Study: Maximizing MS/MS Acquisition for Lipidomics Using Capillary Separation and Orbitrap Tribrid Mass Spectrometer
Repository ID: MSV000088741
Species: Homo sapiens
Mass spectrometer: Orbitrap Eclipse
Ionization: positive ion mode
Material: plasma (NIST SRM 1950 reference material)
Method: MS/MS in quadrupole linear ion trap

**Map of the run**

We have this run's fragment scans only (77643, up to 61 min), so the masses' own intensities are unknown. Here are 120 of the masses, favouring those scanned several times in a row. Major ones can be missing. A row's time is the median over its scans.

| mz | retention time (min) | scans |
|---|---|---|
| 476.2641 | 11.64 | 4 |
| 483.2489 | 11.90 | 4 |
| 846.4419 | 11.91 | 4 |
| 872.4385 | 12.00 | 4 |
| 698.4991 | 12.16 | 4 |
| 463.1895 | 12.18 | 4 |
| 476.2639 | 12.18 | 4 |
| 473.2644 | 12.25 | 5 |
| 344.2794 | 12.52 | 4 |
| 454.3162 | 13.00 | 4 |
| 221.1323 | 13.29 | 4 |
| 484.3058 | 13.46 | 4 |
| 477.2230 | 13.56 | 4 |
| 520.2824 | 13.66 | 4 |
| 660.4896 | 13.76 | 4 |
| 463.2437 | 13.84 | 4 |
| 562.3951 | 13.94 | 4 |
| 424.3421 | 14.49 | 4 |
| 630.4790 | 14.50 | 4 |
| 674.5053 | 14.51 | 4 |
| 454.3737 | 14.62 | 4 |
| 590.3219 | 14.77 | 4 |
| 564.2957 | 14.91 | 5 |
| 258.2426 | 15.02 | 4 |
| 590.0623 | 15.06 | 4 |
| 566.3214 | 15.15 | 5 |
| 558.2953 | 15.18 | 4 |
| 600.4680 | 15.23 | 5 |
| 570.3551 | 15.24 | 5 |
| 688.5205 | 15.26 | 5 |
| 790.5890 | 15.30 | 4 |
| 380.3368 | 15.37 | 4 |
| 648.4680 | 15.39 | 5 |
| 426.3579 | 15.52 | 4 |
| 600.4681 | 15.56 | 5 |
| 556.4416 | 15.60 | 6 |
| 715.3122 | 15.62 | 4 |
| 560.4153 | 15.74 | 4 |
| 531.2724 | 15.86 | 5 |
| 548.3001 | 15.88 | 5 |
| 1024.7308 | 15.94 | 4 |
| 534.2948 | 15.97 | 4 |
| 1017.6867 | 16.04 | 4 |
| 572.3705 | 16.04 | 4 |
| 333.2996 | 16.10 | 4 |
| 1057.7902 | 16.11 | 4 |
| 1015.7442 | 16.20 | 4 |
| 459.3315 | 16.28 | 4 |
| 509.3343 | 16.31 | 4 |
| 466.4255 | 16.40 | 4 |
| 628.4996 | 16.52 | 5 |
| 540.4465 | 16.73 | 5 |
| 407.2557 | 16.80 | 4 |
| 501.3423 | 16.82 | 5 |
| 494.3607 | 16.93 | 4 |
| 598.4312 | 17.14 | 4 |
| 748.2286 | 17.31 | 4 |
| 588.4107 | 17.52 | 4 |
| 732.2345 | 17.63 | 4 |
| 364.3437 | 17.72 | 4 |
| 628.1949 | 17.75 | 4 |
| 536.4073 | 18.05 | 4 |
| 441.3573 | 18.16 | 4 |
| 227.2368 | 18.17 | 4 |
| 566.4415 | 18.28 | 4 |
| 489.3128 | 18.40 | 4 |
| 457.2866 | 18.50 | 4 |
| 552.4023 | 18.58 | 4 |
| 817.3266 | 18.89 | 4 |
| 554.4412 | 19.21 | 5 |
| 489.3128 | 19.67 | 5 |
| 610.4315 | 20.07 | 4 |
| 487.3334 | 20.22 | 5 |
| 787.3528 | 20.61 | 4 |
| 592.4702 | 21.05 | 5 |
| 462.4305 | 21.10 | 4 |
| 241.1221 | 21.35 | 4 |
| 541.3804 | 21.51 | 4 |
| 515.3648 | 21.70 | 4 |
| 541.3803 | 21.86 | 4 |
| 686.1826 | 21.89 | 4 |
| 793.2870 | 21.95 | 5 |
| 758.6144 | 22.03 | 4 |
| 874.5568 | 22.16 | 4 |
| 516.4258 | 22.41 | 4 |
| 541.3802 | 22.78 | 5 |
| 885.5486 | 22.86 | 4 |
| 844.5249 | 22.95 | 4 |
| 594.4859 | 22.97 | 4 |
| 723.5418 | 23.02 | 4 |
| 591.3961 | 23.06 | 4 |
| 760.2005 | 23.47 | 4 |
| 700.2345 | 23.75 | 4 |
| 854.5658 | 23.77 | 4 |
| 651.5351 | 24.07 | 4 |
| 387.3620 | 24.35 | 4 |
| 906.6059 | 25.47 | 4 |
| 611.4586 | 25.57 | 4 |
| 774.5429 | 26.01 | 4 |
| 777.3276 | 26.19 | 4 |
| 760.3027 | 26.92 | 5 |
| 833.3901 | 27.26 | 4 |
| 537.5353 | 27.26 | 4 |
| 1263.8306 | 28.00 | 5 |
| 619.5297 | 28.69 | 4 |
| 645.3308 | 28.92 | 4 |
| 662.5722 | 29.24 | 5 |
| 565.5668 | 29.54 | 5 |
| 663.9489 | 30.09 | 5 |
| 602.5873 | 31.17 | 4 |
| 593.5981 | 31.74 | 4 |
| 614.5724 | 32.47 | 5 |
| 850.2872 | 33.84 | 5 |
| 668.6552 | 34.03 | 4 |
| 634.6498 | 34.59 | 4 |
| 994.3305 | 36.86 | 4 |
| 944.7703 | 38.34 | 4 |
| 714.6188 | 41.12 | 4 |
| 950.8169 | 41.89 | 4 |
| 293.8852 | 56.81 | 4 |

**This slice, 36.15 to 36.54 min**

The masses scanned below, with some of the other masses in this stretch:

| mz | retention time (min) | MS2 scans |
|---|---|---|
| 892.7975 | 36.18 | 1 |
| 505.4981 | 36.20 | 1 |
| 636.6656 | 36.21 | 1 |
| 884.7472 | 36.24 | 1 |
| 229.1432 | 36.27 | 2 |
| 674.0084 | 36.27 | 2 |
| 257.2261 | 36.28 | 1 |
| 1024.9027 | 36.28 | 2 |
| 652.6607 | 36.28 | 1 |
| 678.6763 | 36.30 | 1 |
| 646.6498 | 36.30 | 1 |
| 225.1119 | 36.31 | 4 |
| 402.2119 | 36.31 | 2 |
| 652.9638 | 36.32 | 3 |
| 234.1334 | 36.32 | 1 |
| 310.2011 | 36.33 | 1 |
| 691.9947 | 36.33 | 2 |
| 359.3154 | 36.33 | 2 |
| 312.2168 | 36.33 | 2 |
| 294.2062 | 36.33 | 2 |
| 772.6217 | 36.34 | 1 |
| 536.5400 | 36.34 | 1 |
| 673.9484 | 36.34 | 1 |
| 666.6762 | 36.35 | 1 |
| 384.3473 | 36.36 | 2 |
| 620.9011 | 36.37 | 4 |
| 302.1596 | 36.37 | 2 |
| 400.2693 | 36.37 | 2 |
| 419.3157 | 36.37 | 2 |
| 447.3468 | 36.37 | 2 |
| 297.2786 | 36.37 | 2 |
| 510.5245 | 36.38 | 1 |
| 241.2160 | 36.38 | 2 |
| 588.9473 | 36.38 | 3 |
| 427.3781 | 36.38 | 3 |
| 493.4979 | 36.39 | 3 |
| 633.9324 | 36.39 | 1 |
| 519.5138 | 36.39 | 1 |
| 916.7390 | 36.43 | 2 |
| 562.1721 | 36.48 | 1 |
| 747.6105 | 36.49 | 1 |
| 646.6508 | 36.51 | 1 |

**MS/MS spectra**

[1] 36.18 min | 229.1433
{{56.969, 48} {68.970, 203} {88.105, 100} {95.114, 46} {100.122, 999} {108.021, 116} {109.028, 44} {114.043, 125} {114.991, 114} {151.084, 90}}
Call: Ion formula probably C12H21O4+. This ion alone may not settle the call. Some main peaks are unassigned, so the spectrum may be mixed.

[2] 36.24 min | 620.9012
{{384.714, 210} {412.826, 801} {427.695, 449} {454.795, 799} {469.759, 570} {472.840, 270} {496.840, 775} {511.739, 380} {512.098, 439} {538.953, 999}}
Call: Likely inorganic or metal-containing ion. Confidence 0.65.

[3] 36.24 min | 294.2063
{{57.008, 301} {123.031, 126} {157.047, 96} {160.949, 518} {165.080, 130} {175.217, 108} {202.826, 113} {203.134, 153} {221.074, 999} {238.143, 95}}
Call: Ion formula probably C17H28NO3+. Some main peaks are unassigned, so the spectrum may be mixed.

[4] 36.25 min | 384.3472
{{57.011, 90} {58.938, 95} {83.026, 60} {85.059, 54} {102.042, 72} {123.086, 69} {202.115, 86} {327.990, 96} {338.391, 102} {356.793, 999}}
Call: Ion formula probably C23H46NO3+. Some main peaks are unassigned, so the spectrum may be mixed.

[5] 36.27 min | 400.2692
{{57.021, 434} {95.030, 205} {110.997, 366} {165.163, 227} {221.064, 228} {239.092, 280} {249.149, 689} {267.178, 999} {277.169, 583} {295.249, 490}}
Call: Ion formula probably C21H38NO6+. Some main peaks are unassigned, so the spectrum may be mixed.

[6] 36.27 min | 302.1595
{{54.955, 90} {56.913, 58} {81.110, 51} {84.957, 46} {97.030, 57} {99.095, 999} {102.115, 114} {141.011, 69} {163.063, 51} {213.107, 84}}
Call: The ion is C14H24NO6+. This scan alone may not settle the call. Some main peaks are unassigned, so the spectrum may be mixed.

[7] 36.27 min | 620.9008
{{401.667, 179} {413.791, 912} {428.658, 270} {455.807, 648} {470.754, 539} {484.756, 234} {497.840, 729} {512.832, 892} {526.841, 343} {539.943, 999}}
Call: Likely inorganic or metal-containing ion. Confidence 0.65.

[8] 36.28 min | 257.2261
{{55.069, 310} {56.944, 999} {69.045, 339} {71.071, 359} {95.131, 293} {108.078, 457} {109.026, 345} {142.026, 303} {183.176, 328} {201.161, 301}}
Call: No annotation.

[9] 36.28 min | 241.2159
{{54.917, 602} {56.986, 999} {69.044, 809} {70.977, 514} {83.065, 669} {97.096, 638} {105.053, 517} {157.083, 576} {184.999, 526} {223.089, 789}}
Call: Not annotated.

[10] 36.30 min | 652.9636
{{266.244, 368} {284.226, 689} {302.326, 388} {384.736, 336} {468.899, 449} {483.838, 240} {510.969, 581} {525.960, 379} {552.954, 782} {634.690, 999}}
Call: Likely inorganic or metal-containing ion. Confidence 0.65.

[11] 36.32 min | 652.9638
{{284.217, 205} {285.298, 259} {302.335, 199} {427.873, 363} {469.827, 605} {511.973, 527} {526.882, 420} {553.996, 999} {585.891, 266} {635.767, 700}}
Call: Likely inorganic or metal-containing ion. Confidence 0.65.

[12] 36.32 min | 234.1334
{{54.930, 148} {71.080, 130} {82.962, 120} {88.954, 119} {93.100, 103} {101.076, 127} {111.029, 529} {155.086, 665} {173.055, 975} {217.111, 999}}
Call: Ion formula probably C10H20NO5+. Some main peaks are unassigned, so the spectrum may be mixed.

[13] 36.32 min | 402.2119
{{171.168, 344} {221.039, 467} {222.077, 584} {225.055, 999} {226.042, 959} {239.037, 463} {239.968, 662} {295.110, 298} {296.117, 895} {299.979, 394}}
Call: Likely siloxane background ion. This scan alone may not settle the call. Confidence 0.93.

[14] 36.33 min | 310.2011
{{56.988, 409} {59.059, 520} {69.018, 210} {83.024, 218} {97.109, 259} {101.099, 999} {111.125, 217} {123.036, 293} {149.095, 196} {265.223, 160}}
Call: Ion formula probably C17H28NO4+. Some main peaks are unassigned, so the spectrum may be mixed.

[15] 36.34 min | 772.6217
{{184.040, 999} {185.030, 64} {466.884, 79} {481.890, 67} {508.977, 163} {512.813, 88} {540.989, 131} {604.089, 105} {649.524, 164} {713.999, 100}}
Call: Ion formula probably C44H87NO7P+.

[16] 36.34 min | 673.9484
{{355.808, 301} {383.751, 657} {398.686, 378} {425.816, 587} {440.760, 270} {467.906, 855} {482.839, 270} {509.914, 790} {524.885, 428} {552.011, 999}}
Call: Likely inorganic or metal-containing ion. Confidence 0.65.

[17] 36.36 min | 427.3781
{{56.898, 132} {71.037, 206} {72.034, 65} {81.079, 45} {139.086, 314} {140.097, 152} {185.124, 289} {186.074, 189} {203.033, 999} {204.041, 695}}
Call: Ion formula probably C26H51O4+.

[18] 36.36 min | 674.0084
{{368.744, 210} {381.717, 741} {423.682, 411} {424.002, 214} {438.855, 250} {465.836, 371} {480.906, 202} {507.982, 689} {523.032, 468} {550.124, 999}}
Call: Likely inorganic or metal-containing ion. Confidence 0.65.

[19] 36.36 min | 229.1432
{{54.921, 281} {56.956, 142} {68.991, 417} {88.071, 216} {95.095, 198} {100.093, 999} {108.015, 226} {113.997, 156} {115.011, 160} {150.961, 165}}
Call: Ion formula probably C12H21O4+. This ion alone may not settle the call. Some main peaks are unassigned, so the spectrum may be mixed.

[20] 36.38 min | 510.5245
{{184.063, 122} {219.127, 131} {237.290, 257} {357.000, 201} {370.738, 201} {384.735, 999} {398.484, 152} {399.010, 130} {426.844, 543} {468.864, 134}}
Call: Ion formula probably C33H68NO2+. Some main peaks are unassigned, so the spectrum may be mixed.

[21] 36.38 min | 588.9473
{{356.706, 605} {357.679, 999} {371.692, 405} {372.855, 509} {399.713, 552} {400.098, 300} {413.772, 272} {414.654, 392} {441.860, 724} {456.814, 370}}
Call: Likely inorganic or metal-containing ion. Confidence 0.65.

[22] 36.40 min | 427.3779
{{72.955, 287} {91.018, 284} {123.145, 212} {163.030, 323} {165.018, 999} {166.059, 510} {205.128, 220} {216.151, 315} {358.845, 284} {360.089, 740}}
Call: Ion formula probably C26H51O4+. Some main peaks are unassigned, so the spectrum may be mixed.

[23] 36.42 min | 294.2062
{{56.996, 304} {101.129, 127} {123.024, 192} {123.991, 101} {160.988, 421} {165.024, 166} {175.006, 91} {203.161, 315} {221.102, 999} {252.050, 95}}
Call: Ion formula probably C17H28NO3+. Some main peaks are unassigned, so the spectrum may be mixed.

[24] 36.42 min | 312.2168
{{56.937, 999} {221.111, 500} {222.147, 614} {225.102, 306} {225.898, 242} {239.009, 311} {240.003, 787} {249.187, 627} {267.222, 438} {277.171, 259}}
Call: Ion formula probably C17H30NO4+. Some main peaks are unassigned, so the spectrum may be mixed.

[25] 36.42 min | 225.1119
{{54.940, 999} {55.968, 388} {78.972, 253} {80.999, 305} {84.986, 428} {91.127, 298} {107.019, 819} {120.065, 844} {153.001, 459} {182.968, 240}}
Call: The ion is C12H17O4+. This scan alone may not settle the call. Some main peaks are unassigned, so the spectrum may be mixed.

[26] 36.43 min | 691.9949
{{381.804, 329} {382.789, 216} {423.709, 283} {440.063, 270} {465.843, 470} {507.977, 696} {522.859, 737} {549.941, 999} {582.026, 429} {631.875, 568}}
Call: Likely inorganic or metal-containing ion. Confidence 0.65.

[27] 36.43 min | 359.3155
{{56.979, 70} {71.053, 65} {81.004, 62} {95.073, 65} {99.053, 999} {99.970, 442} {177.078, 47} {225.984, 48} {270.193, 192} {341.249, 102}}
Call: Ion formula probably C21H43O4+. This scan alone may not settle the call. Some main peaks are unassigned, so the spectrum may be mixed.

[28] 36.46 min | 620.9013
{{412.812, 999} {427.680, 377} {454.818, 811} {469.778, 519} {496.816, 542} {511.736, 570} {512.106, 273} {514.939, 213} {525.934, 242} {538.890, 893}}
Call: Likely inorganic or metal-containing ion. Confidence 0.65.

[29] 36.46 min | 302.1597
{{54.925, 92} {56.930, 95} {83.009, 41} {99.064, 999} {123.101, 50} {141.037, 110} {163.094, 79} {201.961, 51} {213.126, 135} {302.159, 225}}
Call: The ion is C14H24NO6+. This scan alone may not settle the call.

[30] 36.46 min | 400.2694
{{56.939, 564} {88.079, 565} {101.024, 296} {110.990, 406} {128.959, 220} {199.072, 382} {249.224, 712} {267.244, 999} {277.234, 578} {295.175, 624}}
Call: Ion formula probably C21H38NO6+. Some main peaks are unassigned, so the spectrum may be mixed.

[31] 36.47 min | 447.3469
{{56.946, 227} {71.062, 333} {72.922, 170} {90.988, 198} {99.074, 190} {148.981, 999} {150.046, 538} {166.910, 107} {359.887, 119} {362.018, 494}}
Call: Ion formula probably C28H47O4+. Some main peaks are unassigned, so the spectrum may be mixed.

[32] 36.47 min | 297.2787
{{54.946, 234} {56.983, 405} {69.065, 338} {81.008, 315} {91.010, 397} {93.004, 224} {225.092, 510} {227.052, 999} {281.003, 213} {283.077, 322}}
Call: Ion formula probably C19H37O2+. Some main peaks are unassigned, so the spectrum may be mixed.

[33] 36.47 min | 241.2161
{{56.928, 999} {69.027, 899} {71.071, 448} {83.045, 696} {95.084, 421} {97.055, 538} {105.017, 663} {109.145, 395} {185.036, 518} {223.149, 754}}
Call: Ion formula probably C15H29O2+. Some main peaks are unassigned, so the spectrum may be mixed.

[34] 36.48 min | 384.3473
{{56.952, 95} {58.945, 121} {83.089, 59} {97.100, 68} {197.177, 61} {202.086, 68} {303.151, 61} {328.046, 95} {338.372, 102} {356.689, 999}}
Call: Ion formula probably C23H46NO3+. Some main peaks are unassigned, so the spectrum may be mixed.

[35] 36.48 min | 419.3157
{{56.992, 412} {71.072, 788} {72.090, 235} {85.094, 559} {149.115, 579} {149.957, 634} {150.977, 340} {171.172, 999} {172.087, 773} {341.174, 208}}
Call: Ion formula probably C26H43O4+. This scan alone may not settle the call. Some main peaks are unassigned, so the spectrum may be mixed.

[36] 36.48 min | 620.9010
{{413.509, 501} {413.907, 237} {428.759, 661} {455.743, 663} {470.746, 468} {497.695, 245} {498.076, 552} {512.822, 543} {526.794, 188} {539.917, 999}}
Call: Likely inorganic or metal-containing ion. Confidence 0.65.

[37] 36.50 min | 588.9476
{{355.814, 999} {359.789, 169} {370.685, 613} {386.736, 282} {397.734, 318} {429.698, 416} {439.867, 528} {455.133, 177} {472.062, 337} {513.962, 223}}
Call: Likely inorganic or metal-containing ion. Confidence 0.65.

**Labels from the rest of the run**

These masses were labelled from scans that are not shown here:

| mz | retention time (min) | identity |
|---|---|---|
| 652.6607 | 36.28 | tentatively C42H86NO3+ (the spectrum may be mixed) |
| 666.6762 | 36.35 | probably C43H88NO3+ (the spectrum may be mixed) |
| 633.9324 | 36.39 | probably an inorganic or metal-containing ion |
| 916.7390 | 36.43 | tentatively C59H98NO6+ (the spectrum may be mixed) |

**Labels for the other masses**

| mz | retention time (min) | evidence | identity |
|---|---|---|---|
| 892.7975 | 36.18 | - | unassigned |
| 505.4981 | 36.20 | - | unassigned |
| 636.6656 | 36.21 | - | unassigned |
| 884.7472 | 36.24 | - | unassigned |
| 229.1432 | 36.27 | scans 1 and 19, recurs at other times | tentatively C12H21O4+ (the spectrum may be mixed) (perhaps background, or a peak's tail) |
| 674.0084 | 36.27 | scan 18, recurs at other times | probably an inorganic or metal-containing ion (perhaps background, or a peak's tail) |
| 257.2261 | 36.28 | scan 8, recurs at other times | unassigned (perhaps background, or a peak's tail) |
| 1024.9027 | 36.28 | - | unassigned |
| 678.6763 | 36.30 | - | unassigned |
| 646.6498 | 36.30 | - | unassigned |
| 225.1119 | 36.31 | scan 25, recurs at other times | probably C12H17O4+ (the spectrum may be mixed) (perhaps background, or a peak's tail) |
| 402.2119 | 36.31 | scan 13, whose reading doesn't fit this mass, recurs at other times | unassigned (perhaps background, or a peak's tail) |
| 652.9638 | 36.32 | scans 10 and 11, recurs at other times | probably an inorganic or metal-containing ion (perhaps background, or a peak's tail) |
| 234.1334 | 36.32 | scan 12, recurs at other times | tentatively C10H20NO5+ (the spectrum may be mixed) (perhaps background, or a peak's tail) |
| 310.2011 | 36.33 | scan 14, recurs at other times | tentatively C17H28NO4+ (the spectrum may be mixed) (perhaps background, or a peak's tail) |
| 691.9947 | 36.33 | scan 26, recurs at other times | probably an inorganic or metal-containing ion (perhaps background, or a peak's tail) |
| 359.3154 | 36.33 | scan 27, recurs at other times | tentatively C21H43O4+ (the spectrum may be mixed) (perhaps background, or a peak's tail) |
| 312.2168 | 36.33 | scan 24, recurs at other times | tentatively C17H30NO4+ (the spectrum may be mixed) (perhaps background, or a peak's tail) |
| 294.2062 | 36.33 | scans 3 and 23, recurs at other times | tentatively C17H28NO3+ (the spectrum may be mixed) (perhaps background, or a peak's tail) |
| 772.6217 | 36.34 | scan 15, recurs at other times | tentatively C44H87NO7P+ (perhaps background, or a peak's tail) |
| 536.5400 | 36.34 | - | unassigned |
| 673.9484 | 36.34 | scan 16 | probably an inorganic or metal-containing ion |
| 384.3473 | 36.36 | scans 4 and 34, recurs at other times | tentatively C23H46NO3+ (the spectrum may be mixed) (perhaps background, or a peak's tail) |
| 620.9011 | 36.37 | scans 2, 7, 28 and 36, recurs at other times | probably an inorganic or metal-containing ion (perhaps background, or a peak's tail) |
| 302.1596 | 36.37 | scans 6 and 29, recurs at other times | probably C14H24NO6+ (the spectrum may be mixed) (perhaps background, or a peak's tail) |
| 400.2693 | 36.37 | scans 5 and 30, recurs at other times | tentatively C21H38NO6+ (the spectrum may be mixed) (perhaps background, or a peak's tail) |
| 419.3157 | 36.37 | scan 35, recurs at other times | tentatively C26H43O4+ (the spectrum may be mixed) (perhaps background, or a peak's tail) |
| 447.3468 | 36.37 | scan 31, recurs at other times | tentatively C28H47O4+ (the spectrum may be mixed) (perhaps background, or a peak's tail) |
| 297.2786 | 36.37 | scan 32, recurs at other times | tentatively C19H37O2+ (the spectrum may be mixed) (perhaps background, or a peak's tail) |
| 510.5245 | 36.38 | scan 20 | tentatively C33H68NO2+ (the spectrum may be mixed) |
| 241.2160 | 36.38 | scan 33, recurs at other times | tentatively C15H29O2+ (the spectrum may be mixed) (perhaps background, or a peak's tail) |
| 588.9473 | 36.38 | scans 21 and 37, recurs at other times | probably an inorganic or metal-containing ion (perhaps background, or a peak's tail) |
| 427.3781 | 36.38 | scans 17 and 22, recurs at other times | tentatively C26H51O4+ (perhaps background, or a peak's tail) |
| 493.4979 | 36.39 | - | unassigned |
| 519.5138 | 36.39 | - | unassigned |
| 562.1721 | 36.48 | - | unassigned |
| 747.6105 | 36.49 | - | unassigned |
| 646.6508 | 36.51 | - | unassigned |